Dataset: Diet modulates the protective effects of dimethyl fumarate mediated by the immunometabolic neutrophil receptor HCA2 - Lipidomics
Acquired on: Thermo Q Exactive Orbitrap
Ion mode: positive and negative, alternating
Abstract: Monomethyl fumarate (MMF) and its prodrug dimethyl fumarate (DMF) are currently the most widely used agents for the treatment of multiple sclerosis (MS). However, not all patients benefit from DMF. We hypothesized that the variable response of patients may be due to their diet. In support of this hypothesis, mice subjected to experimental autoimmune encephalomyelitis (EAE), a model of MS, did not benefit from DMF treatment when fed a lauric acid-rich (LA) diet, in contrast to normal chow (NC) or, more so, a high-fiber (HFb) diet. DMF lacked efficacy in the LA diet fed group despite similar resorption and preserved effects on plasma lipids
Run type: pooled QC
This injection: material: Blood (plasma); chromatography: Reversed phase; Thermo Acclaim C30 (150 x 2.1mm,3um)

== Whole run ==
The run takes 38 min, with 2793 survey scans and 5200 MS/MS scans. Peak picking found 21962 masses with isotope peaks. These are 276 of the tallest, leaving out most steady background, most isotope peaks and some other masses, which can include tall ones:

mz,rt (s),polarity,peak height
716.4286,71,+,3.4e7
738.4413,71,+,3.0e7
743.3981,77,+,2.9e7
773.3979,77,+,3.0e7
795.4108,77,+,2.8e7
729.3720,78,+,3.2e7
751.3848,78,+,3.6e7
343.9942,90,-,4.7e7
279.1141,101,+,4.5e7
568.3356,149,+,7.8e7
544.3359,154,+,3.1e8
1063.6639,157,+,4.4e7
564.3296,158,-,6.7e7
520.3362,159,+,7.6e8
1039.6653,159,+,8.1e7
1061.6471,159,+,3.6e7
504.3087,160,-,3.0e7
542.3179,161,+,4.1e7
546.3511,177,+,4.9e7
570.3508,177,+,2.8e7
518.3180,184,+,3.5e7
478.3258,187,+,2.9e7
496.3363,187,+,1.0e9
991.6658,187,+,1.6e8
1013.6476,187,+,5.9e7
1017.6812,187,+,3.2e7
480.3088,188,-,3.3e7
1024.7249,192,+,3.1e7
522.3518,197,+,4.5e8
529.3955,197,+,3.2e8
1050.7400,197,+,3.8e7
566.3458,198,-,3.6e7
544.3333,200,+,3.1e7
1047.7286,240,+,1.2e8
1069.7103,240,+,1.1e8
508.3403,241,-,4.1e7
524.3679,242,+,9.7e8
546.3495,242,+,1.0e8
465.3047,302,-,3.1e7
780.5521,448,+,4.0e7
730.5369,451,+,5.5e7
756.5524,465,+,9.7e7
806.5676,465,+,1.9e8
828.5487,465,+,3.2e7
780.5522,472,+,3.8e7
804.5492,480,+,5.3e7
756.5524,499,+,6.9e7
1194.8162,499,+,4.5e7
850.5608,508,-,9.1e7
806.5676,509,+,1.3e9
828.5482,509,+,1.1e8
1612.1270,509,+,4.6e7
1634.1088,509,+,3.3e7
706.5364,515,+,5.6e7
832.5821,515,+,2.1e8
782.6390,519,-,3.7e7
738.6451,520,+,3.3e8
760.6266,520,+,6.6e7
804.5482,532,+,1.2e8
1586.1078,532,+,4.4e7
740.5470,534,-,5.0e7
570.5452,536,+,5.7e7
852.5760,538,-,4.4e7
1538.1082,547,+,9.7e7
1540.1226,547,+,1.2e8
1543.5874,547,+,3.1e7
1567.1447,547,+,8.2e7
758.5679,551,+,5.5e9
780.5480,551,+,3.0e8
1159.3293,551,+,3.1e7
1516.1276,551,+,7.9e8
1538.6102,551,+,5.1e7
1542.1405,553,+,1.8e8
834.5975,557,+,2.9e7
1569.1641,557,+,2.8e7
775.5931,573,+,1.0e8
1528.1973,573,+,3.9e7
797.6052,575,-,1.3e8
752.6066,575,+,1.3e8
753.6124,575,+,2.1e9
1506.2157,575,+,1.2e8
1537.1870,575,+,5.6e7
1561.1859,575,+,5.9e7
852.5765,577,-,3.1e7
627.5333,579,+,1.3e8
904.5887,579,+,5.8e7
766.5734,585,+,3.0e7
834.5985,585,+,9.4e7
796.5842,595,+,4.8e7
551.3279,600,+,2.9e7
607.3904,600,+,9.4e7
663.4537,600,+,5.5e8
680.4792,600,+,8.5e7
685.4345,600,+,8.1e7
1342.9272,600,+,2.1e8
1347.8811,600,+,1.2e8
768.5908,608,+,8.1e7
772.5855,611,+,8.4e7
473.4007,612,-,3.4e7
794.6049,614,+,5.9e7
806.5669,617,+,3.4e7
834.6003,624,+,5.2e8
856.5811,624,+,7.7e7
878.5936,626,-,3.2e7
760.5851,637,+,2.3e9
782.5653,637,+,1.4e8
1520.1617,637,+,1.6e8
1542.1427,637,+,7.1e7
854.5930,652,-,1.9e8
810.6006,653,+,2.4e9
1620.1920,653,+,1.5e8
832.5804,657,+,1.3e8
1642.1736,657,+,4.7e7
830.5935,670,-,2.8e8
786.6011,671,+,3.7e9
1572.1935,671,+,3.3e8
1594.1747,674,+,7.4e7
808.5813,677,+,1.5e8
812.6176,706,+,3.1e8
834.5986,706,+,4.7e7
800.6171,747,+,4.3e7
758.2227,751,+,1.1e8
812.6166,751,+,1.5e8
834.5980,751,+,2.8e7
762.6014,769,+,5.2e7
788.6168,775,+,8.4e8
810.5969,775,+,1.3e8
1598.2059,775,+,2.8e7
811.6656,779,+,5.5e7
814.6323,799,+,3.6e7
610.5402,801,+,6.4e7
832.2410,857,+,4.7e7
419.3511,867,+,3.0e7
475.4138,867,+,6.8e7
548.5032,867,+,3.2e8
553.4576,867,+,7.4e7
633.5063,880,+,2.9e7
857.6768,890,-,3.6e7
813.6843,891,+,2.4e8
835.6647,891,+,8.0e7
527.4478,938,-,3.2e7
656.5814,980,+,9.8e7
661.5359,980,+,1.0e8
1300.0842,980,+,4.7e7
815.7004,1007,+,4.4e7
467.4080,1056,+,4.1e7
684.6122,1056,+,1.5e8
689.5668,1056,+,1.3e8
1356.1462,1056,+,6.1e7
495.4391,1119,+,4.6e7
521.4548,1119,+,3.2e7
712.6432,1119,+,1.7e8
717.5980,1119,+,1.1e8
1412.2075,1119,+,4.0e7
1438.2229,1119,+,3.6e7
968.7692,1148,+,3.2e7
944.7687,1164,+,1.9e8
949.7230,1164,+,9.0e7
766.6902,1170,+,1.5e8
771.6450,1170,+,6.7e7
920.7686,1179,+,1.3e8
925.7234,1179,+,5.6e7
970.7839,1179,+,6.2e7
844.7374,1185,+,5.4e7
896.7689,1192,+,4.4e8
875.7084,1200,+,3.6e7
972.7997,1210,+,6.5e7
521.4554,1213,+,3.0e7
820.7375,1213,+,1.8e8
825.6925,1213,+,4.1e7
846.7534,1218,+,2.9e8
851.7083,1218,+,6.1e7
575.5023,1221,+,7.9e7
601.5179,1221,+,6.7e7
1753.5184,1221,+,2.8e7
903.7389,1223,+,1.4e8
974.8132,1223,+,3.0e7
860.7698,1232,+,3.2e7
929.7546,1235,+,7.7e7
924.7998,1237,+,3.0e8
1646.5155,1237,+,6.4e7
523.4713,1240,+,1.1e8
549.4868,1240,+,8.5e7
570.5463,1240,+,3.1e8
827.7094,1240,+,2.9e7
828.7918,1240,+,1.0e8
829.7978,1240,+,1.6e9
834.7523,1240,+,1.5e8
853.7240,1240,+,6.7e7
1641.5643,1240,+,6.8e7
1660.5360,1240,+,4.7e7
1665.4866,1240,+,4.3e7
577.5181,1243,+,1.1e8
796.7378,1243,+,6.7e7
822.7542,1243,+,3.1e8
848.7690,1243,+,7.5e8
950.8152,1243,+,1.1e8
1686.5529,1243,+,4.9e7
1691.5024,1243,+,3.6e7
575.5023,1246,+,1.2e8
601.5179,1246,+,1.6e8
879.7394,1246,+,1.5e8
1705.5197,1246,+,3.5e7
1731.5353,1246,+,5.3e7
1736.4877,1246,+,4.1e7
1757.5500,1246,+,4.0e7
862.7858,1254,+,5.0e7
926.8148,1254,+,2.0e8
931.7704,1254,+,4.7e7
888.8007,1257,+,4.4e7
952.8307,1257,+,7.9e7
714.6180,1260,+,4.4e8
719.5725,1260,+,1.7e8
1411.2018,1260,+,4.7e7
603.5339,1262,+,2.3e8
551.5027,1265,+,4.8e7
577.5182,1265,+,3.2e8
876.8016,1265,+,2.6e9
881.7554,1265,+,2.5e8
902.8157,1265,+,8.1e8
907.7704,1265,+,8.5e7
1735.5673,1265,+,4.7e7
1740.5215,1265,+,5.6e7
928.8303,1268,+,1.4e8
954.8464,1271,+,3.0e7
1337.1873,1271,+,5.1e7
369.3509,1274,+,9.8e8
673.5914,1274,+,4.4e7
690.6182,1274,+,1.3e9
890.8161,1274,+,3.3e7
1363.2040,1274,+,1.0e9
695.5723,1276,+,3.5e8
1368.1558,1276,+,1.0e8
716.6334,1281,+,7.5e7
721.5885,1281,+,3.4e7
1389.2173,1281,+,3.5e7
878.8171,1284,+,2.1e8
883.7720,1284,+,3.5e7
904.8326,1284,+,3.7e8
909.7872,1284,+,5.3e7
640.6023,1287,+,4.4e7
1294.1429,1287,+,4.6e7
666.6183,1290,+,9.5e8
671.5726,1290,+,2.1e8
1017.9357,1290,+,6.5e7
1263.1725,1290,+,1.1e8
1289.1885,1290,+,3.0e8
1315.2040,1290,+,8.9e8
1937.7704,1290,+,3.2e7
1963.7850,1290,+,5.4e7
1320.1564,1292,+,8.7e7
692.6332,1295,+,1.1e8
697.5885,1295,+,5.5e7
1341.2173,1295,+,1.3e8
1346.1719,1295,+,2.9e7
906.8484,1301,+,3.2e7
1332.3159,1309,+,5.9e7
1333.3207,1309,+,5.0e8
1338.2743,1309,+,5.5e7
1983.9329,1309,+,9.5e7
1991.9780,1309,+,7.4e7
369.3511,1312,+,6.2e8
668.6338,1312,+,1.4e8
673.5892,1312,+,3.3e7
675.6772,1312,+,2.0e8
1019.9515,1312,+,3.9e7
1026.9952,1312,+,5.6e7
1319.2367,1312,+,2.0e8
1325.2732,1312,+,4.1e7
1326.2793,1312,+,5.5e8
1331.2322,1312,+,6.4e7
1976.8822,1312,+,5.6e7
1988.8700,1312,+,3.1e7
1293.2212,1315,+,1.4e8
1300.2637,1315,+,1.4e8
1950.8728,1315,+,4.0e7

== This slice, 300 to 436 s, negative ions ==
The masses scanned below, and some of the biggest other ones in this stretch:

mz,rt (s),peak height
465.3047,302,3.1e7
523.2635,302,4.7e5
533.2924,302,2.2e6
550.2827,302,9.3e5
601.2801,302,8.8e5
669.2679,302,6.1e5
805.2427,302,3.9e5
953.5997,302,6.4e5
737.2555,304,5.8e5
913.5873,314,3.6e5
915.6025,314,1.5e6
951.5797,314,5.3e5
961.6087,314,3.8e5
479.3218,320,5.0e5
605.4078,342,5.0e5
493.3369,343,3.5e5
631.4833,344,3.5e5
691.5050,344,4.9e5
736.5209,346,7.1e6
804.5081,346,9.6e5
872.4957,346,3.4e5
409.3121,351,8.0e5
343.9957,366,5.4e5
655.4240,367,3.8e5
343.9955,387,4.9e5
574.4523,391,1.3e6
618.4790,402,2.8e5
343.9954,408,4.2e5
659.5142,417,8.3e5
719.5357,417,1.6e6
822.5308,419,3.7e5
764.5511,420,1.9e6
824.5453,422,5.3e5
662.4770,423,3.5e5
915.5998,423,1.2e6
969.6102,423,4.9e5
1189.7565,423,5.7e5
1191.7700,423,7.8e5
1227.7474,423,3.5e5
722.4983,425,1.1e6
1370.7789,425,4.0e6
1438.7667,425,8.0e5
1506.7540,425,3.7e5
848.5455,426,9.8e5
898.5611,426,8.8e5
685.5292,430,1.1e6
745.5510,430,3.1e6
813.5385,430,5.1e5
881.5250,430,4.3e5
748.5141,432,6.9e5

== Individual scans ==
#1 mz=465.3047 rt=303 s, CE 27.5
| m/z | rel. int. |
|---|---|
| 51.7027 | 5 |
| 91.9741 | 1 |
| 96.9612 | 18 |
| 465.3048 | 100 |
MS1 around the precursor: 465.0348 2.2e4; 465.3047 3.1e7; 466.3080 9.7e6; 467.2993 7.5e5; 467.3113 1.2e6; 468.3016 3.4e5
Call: [M-H]- of C27H46O4S; probably cholesterol sulfate, CC(C)CCCC(C)C1CCC2C3CC=C4CC(OS(=O)(=O)O)CCC4(C)C3CCC12C or a near isomer. Likely class: Steroids and steroid derivatives.
Assigned peaks:
- 465.3048 = precursor
- 96.9612 = HO4S-
Chance of each structure for C27H46O4S [M-H]-:
- cholesterol sulfate, CC(C)CCCC(C)C1CCC2C3CC=C4CC(OS(=O)(=O)O)CCC4(C)C3CCC12C: 0.41
- CC(CCC(C)(C)C)C1CCC2C3CC=C4CC(OS(=O)(=O)O)CCC4(C)C3CCC12C: 0.05
- none of these: 0.54

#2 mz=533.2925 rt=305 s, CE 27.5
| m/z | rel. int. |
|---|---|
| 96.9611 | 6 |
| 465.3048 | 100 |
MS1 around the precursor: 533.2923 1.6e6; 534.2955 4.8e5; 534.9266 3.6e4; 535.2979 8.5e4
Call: Elutes with scan 1, and together they fit one molecule, C27H46O4S, as [M-H]- there and [M-H+HCOONa]- here. [M-H+HCOONa]- of C27H46O4S; probably cholesterol sulfate, CC(C)CCCC(C)C1CCC2C3CC=C4CC(OS(=O)(=O)O)CCC4(C)C3CCC12C or a near isomer. Likely class: Steroids and steroid derivatives. This ion alone may not settle the call.
Assigned peaks:
- 96.9611 = HO4S-

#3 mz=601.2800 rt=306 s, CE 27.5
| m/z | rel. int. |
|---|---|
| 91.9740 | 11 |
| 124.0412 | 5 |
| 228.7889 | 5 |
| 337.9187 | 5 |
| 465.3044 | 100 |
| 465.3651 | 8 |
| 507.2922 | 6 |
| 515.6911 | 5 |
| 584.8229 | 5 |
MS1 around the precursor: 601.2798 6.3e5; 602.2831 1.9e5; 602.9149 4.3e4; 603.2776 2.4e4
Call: Candidate ion formulas, none certain: C28H45N2O10S-, score 0.08. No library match.

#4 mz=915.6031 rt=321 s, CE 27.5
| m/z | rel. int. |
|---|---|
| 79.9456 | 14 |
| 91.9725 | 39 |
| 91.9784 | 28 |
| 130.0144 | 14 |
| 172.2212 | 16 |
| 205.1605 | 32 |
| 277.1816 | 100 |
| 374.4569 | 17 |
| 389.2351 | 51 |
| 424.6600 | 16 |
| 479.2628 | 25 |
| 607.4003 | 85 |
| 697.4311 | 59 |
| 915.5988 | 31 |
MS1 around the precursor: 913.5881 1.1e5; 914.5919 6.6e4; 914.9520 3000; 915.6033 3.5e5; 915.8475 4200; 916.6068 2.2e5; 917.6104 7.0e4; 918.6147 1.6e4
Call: Tentatively CC(C)(C)c1cc(CCC(=O)OCC(CO)(COC(=O)CCc2cc(C(C)(C)C)c(O)c(C(C)(C)C)c2)COC(=O)CCc2cc(C(C)(C)C)c(O)c(C(C)(C)C)c2)cc(C(C)(C)C)c1O or a related isomer (C56H84O10, [M-H]-). Likely class: Benzene and substituted derivatives.
Assigned peaks:
- 915.5988 = precursor
- 697.4311 = C41H61O9-
- 607.4003 = C38H55O6-
- 479.2628 = C33H35O3-
- 389.2351 = C23H33O5-
- 277.1816 = C17H25O3-
- 205.1605 = C14H21O-
Chance of each structure for C56H84O10 [M-H]-:
- CC(C)(C)c1cc(CCC(=O)OCC(CO)(COC(=O)CCc2cc(C(C)(C)C)c(O)c(C(C)(C)C)c2)COC(=O)CCc2cc(C(C)(C)C)c(O)c(C(C)(C)C)c2)cc(C(C)(C)C)c1O: 0.42
- none of these: 0.58

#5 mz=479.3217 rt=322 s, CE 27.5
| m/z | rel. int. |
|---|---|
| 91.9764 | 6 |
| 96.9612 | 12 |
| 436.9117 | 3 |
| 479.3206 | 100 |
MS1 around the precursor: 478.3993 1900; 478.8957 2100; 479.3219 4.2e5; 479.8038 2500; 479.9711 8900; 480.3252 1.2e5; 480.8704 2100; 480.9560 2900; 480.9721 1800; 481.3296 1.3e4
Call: Tentatively CC(C)C(C)CCC(C)C1CCC2C3CC=C4CC(OS(=O)(=O)O)CCC4(C)C3CCC12C or a related isomer (C28H48O4S, [M-H]-).
Assigned peaks:
- 479.3206 = precursor
- 96.9612 = HO4S-
Chance of each structure for C28H48O4S [M-H]-:
- CC(C)C(C)CCC(C)C1CCC2C3CC=C4CC(OS(=O)(=O)O)CCC4(C)C3CCC12C: 0.23
- CC1CCC2(C)C(=CCC3C2CCC2(C)C(C(C)CCC(OS(=O)(=O)O)C(C)C)CCC32)C1: 0.04
- none of these: 0.73

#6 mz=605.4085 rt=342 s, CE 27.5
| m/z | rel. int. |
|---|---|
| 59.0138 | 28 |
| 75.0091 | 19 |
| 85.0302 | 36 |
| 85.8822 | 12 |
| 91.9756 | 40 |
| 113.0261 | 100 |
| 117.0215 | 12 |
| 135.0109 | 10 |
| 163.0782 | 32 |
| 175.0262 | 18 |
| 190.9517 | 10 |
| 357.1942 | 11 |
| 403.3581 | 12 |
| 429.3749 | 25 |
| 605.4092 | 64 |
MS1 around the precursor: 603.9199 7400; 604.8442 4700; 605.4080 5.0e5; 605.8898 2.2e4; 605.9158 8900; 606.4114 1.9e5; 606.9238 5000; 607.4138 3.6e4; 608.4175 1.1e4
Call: Likely formula C35H58O8 ([M-H]-, ion C35H57O8-).
Assigned peaks:
- 605.4092 = precursor
- 429.3749 = C29H49O2-
- 403.3581 = C27H47O2-
- 357.1942 = C18H29O7-
- 175.0262 = C6H7O6-
- 85.0302 = C4H5O2-
- 75.0091 = C2H3O3-
- 59.0138 = C2H3O2-
Chance of each structure for C35H58O8 [M-H]-:
- Cc1c(C)c2c(c(C)c1OC1OC(C(=O)O)C(O)C(O)C1O)CCC(C)(CCCC(C)CCCC(C)CCCC(C)C)O2 (in silico): 0.17
- none of these: 0.83

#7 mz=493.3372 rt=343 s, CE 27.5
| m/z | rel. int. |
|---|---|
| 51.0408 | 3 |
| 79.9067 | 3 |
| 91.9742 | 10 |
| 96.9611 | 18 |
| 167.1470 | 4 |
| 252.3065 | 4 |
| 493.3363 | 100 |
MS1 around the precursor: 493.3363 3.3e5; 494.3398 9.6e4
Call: Tentatively beta-Sitosteryl sulfate, CCC(CCC(C)C1CCC2C3CC=C4CC(OS(=O)(=O)O)CCC4(C)C3CCC12C)C(C)C or a related isomer (C29H50O4S, [M-H]-).

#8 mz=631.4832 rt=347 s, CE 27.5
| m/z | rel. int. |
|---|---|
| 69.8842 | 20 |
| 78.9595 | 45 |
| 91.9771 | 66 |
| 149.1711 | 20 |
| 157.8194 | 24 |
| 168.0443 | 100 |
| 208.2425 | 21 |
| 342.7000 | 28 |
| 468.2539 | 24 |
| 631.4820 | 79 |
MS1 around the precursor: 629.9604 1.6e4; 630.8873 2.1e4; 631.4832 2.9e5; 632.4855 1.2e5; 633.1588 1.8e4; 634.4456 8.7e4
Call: Ion formula probably C34H68N2O6P-. This scan alone may not settle the call.

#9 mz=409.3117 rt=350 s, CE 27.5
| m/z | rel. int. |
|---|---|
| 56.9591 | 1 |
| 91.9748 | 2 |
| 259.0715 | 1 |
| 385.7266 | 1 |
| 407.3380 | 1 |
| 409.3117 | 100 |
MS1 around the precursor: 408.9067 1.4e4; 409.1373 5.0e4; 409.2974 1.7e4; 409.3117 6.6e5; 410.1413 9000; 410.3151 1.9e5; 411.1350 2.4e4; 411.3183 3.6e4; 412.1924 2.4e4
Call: Ion formula probably C28H41O2-. May be an in-source fragment.

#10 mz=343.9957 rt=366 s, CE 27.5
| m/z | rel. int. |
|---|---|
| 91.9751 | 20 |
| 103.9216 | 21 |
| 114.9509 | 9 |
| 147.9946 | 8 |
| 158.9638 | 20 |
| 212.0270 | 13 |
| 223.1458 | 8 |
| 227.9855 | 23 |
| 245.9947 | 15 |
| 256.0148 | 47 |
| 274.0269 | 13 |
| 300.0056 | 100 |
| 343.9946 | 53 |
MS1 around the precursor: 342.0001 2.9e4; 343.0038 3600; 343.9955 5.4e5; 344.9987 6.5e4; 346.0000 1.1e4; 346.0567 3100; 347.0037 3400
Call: Losses from the precursor: CO2 to 300.0056. No confident formula. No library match.

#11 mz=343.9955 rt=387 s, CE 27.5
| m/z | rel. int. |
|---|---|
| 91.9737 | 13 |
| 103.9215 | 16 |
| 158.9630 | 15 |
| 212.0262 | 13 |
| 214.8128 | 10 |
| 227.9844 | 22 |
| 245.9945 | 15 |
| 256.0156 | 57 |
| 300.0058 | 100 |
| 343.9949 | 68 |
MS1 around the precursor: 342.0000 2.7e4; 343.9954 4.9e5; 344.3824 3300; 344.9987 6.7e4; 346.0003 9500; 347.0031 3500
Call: Losses from the precursor: CO2 to 300.0058. Candidate ion formulas, none certain: C7H11N3O9PS-, score 0.09. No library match.

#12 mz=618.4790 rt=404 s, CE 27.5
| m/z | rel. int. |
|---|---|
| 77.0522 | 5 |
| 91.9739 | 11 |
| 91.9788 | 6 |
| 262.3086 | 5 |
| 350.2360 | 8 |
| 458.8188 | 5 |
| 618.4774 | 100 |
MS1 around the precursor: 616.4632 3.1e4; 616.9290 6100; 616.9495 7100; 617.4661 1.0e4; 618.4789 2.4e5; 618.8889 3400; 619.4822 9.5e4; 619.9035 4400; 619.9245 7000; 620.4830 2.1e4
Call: Ion formula probably C34H68NO6S-. This scan alone may not settle the call.

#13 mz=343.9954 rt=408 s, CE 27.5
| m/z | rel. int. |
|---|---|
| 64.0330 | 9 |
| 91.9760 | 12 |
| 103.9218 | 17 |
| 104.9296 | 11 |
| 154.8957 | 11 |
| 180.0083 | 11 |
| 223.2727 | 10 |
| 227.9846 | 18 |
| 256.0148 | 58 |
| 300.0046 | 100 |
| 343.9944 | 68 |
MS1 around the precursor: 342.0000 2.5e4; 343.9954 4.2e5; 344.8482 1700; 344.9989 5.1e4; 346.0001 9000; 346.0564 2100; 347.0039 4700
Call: Candidate ion formulas, none certain: C8H12NO10P2-, score 0.11. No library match.

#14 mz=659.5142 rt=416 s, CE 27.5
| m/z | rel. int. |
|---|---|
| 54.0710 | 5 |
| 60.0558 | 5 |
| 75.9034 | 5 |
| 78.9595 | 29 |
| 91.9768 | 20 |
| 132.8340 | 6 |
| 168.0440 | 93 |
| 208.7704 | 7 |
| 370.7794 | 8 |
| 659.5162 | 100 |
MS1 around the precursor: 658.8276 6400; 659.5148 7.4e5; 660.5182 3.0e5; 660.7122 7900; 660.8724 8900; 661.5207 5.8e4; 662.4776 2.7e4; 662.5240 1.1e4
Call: The ion is C36H72N2O6P-. This ion alone may not settle the call.
Assigned peaks:
- 659.5162 = precursor
- 168.0440 = C4H11NO4P-
- 78.9595 = O3P-

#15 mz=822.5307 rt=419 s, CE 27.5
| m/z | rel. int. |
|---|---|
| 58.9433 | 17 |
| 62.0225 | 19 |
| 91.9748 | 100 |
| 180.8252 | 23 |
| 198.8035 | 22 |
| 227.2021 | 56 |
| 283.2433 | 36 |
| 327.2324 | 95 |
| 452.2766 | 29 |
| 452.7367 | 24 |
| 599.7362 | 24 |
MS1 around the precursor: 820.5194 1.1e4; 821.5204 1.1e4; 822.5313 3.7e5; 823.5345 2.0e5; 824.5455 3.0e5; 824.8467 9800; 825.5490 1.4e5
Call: Likely formula C44H76NO8P ([M+HCOO]-, ion C45H77NO10P-). Likely class: Glycerophospholipids.
Assigned peaks:
- 283.2433 = C21H31-
- 227.2021 = C14H27O2-

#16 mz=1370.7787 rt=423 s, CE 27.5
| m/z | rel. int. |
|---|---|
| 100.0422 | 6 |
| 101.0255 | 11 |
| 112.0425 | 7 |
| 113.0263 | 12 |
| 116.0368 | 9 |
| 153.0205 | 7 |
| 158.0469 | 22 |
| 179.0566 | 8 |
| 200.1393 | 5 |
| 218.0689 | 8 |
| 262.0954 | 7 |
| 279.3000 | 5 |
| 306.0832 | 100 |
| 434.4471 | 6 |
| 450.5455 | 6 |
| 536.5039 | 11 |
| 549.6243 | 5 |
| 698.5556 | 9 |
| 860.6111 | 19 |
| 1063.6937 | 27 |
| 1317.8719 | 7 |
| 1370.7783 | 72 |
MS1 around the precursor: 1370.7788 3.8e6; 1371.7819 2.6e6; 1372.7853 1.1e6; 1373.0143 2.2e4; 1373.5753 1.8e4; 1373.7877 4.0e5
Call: Tentatively CCCCCCCCCCCCCC=CC(O)C(COC1OC(CO)C(OC2OC(CO)C(OC3OC(CO)C(O)C(O)C3NC(C)=O)C(OC3(C(=O)O)CC(O)C(NC(=O)CO)C(C(O)C(O)CO)O3)C2O)C(O)C1O)NC(=O)CCCCCCCCCCCCCCC or a related isomer (C65H117N3O27, [M-H]-). Likely class: Sphingolipids.
Assigned peaks:
- 1370.7783 = precursor
- 434.4471 = C28H56N3-
- 306.0832 = C11H16NO9-
- 262.0954 = C10H16NO7-
- 218.0689 = C8H12NO6-
- 179.0566 = C6H11O6-
- 158.0469 = C6H8NO4-
- 153.0205 = C7H5O4-
- 116.0368 = C4H6NO3-
- 101.0255 = C4H5O3-
Chance of each structure for C65H117N3O27 [M-H]-:
- CCCCCCCCCCCCCC=CC(O)C(COC1OC(CO)C(OC2OC(CO)C(OC3OC(CO)C(O)C(O)C3NC(C)=O)C(OC3(C(=O)O)CC(O)C(NC(=O)CO)C(C(O)C(O)CO)O3)C2O)C(O)C1O)NC(=O)CCCCCCCCCCCCCCC: 0.41
- GM2 t18:0/16:1, CCCCCCC=CCCCCCCCC(=O)NC(COC1OC(CO)C(OC2OC(CO)C(OC3OC(CO)C(O)C(O)C3NC(C)=O)C(OC3(C(=O)O)CC(O)C(NC(C)=O)C(C(O)C(O)CO)O3)C2O)C(O)C1O)C(O)C(O)CCCCCCCCCCCCCC: 0.08
- none of these: 0.51

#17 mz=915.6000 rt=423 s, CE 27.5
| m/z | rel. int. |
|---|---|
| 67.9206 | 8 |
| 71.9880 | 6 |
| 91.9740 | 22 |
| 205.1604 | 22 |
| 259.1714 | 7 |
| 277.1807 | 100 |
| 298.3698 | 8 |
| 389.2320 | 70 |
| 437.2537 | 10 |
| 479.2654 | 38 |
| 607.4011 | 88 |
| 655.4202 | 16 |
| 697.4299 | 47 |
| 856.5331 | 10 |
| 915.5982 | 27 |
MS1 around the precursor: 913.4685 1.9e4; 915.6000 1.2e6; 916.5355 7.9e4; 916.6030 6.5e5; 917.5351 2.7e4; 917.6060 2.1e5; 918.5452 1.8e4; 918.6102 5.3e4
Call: Tentatively CC(C)(C)c1cc(CCC(=O)OCC(CO)(COC(=O)CCc2cc(C(C)(C)C)c(O)c(C(C)(C)C)c2)COC(=O)CCc2cc(C(C)(C)C)c(O)c(C(C)(C)C)c2)cc(C(C)(C)C)c1O or a related isomer (C56H84O10, [M-H]-). Likely class: Benzene and substituted derivatives.
Assigned peaks:
- 915.5982 = precursor
- 697.4299 = C41H61O9-
- 655.4202 = C39H59O8-
- 607.4011 = C38H55O6-
- 479.2654 = C26H39O8-
- 437.2537 = C24H37O7-
- 389.2320 = C23H33O5-
- 277.1807 = C17H25O3-
- 259.1714 = C17H23O2-
- 205.1604 = C14H21O-
Chance of each structure for C56H84O10 [M-H]-:
- CC(C)(C)c1cc(CCC(=O)OCC(CO)(COC(=O)CCc2cc(C(C)(C)C)c(O)c(C(C)(C)C)c2)COC(=O)CCc2cc(C(C)(C)C)c(O)c(C(C)(C)C)c2)cc(C(C)(C)C)c1O: 0.37
- none of these: 0.63

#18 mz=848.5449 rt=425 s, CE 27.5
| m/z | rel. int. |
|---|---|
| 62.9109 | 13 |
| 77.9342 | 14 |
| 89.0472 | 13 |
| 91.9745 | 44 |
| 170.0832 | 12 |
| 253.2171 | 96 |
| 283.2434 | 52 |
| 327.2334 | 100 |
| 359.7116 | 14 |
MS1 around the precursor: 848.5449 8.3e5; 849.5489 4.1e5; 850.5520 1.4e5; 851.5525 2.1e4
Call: Likely formula C46H78NO8P ([M+HCOO]-, ion C47H79NO10P-). Likely class: Glycerophospholipids.
Assigned peaks:
- 283.2434 = C21H31-
- 253.2171 = C16H29O2-
- 170.0832 = C8H12NO3-

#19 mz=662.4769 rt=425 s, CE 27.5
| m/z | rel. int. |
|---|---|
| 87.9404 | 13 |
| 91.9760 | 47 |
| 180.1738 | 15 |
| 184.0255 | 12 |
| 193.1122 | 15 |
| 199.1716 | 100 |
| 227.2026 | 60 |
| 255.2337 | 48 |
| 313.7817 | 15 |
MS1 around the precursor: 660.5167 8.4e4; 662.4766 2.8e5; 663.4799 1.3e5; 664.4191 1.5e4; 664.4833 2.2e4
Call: Tentatively CCCCCCCCCCCCCCC(=O)OCC(COP(=O)(O)OCCCN)OC(=O)CCCCCCCCCCCCC or a related isomer (C35H70NO8P, [M-H]-). Likely class: Glycerophospholipids.
Assigned peaks:
- 255.2337 = C16H31O2-
- 227.2026 = C14H27O2-
- 199.1716 = C12H23O2-
- 193.1122 = C11H15NO2-•
- 184.0255 = C7H6NO5-

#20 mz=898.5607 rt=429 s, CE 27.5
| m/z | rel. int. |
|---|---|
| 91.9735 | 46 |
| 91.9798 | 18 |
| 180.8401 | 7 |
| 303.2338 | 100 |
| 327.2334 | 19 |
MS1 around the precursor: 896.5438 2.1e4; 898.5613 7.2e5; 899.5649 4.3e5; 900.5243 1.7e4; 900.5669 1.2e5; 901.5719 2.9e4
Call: Probably PC 42:10, C50H80NO8P, as [M+HCOO]-.
Assigned peaks:
- 303.2338 = C20H31O2-

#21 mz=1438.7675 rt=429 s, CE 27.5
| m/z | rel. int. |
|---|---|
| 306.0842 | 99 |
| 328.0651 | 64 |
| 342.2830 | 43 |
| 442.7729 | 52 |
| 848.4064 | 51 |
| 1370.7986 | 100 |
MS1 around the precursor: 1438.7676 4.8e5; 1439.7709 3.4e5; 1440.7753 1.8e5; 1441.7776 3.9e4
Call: Appears at about the same time as scan 16, and the two masses fit one molecule, C65H117N3O27, as [M-H]- there and [M-H+HCOONa]- here. So this ion is probably C66H117N3NaO29-.
Assigned peaks:
- 342.2830 = C23H36NO-
- 306.0842 = C11H16NO9-

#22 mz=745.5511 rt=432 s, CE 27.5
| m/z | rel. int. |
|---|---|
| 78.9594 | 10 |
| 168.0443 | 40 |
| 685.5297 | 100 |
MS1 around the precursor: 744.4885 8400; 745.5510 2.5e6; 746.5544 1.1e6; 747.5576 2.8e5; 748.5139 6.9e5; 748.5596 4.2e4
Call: Lipid: SM 34:2;O2 (C39H77N2O6P, [M+HCOO]-).
Assigned peaks:
- 685.5297 = C38H74N2O6P- loss of C2H4O2
- 168.0443 = C4H11NO4P-
- 78.9594 = O3P-

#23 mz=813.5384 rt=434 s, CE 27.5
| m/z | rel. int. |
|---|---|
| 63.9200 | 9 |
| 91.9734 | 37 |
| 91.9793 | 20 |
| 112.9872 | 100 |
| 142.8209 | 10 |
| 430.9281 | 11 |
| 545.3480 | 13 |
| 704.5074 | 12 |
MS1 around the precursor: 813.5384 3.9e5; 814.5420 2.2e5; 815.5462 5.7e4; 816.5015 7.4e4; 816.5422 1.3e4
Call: Appears at about the same time as scan 22, and the two masses fit one molecule, C39H77N2O6P, as [M+HCOO]- there and [M+HCOO+HCOONa]- here. The ion is then C41H79N2NaO10P-.

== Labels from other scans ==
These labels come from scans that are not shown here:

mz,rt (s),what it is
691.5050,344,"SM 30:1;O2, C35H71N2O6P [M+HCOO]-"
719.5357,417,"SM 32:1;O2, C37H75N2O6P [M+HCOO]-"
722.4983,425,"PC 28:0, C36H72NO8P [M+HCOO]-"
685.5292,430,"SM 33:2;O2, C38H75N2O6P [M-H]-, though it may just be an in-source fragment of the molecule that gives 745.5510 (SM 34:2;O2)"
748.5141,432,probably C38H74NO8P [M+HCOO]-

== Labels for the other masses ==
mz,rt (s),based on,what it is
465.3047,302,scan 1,"likely cholesterol sulfate or an isomer, C27H46O4S [M-H]-"
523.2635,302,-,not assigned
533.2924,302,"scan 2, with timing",probably [M-H+HCOONa]- of the molecule that gives 465.3047 (likely cholesterol sulfate or an isomer)
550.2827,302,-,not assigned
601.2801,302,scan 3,not assigned
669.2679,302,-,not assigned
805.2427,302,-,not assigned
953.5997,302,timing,probably [2M+Na-2H]- of the molecule that gives 465.3047 (likely cholesterol sulfate or an isomer)
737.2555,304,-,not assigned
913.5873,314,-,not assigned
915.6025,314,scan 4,"tentatively CC(C)(C)c1cc(CCC(=O)OCC(CO)(COC(=O)CCc2cc(C(C)(C)C)c(O)c(C(C)(C)C)c2)COC(=O)CCc2cc(C(C)(C)C)c(O)c(C(C)(C)C)c2)cc(C(C)(C)C)c1O or an isomer, C56H84O10 [M-H]-, usually a lab contaminant"
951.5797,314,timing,"probably [M+Cl]- of the molecule that gives 915.6025 (C56H84O10), usually a lab contaminant"
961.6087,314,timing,"probably [M+HCOO]- of the molecule that gives 915.6025 (C56H84O10), usually a lab contaminant"
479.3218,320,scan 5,"tentatively CC(C)C(C)CCC(C)C1CCC2C3CC=C4CC(OS(=O)(=O)O)CCC4(C)C3CCC12C or an isomer, C28H48O4S [M-H]-"
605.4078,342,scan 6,probably C35H58O8 [M-H]-
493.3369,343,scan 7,"tentatively beta-Sitosteryl sulfate or an isomer, C29H50O4S [M-H]-"
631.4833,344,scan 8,tentatively C34H68N2O6P-
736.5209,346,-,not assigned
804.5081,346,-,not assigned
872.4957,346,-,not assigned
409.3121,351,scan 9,tentatively C28H41O2-
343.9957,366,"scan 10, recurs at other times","not assigned (perhaps background, or a peak's tail)"
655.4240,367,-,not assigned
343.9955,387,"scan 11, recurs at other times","not assigned (perhaps background, or a peak's tail)"
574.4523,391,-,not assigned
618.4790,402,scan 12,tentatively C34H68NO6S-
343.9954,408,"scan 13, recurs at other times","not assigned (perhaps background, or a peak's tail)"
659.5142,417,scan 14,probably C36H72N2O6P-
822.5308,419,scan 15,probably C44H76NO8P [M+HCOO]-
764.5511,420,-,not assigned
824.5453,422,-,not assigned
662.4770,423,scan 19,"tentatively CCCCCCCCCCCCCCC(=O)OCC(COP(=O)(O)OCCCN)OC(=O)CCCCCCCCCCCCC or an isomer, C35H70NO8P [M-H]-"
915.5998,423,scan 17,"tentatively CC(C)(C)c1cc(CCC(=O)OCC(CO)(COC(=O)CCc2cc(C(C)(C)C)c(O)c(C(C)(C)C)c2)COC(=O)CCc2cc(C(C)(C)C)c(O)c(C(C)(C)C)c2)cc(C(C)(C)C)c1O or an isomer, C56H84O10 [M-H]-, usually a lab contaminant"
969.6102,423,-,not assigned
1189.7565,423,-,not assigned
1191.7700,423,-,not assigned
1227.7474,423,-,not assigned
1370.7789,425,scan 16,"tentatively CCCCCCCCCCCCCC=CC(O)C(COC1OC(CO)C(OC2OC(CO)C(OC3OC(CO)C(O)C(O)C3NC(C)=O)C(OC3(C(=O)O)CC(O)C(NC(=O)CO)C(C(O)C(O)CO)O3)C2O)C(O)C1O)NC(=O)CCCCCCCCCCCCCCC or an isomer, C65H117N3O27 [M-H]-"
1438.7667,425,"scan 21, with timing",probably [M-H+HCOONa]- of the molecule that gives 1370.7789 (C65H117N3O27)
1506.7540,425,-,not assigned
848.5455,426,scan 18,probably C46H78NO8P [M+HCOO]-
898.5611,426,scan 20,"likely PC 42:10, C50H80NO8P [M+HCOO]-"
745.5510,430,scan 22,"SM 34:2;O2, C39H77N2O6P [M+HCOO]-"
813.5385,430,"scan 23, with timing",probably [M+HCOO+HCOONa]- of the molecule that gives 745.5510 (SM 34:2;O2)
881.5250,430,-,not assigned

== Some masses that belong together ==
- At 302 s, 3 masses probably come from one molecule, likely cholesterol sulfate or an isomer (C27H46O4S): 465.3047 [M-H]-, 533.2924 [M-H+HCOONa]- and 953.5997 [2M+Na-2H]-.
- At 314 s, 3 masses probably come from one molecule, tentatively CC(C)(C)c1cc(CCC(=O)OCC(CO)(COC(=O)CCc2cc(C(C)(C)C)c(O)c(C(C)(C)C)c2)COC(=O)CCc2cc(C(C)(C)C)c(O)c(C(C)(C)C)c2)cc(C(C)(C)C)c1O or an isomer (C56H84O10), usually a lab contaminant: 915.6025 [M-H]-, 961.6087 [M+HCOO]- and 951.5797 [M+Cl]-.
- At 425 s, 2 masses probably come from one molecule, tentatively CCCCCCCCCCCCCC=CC(O)C(COC1OC(CO)C(OC2OC(CO)C(OC3OC(CO)C(O)C(O)C3NC(C)=O)C(OC3(C(=O)O)CC(O)C(NC(=O)CO)C(C(O)C(O)CO)O3)C2O)C(O)C1O)NC(=O)CCCCCCCCCCCCCCC or an isomer (C65H117N3O27): 1370.7789 [M-H]- and 1438.7667 [M-H+HCOONa]-.
- At 430 s, 2 masses probably come from one molecule, SM 34:2;O2 (C39H77N2O6P): 745.5510 [M+HCOO]- and 813.5385 [M+HCOO+HCOONa]-.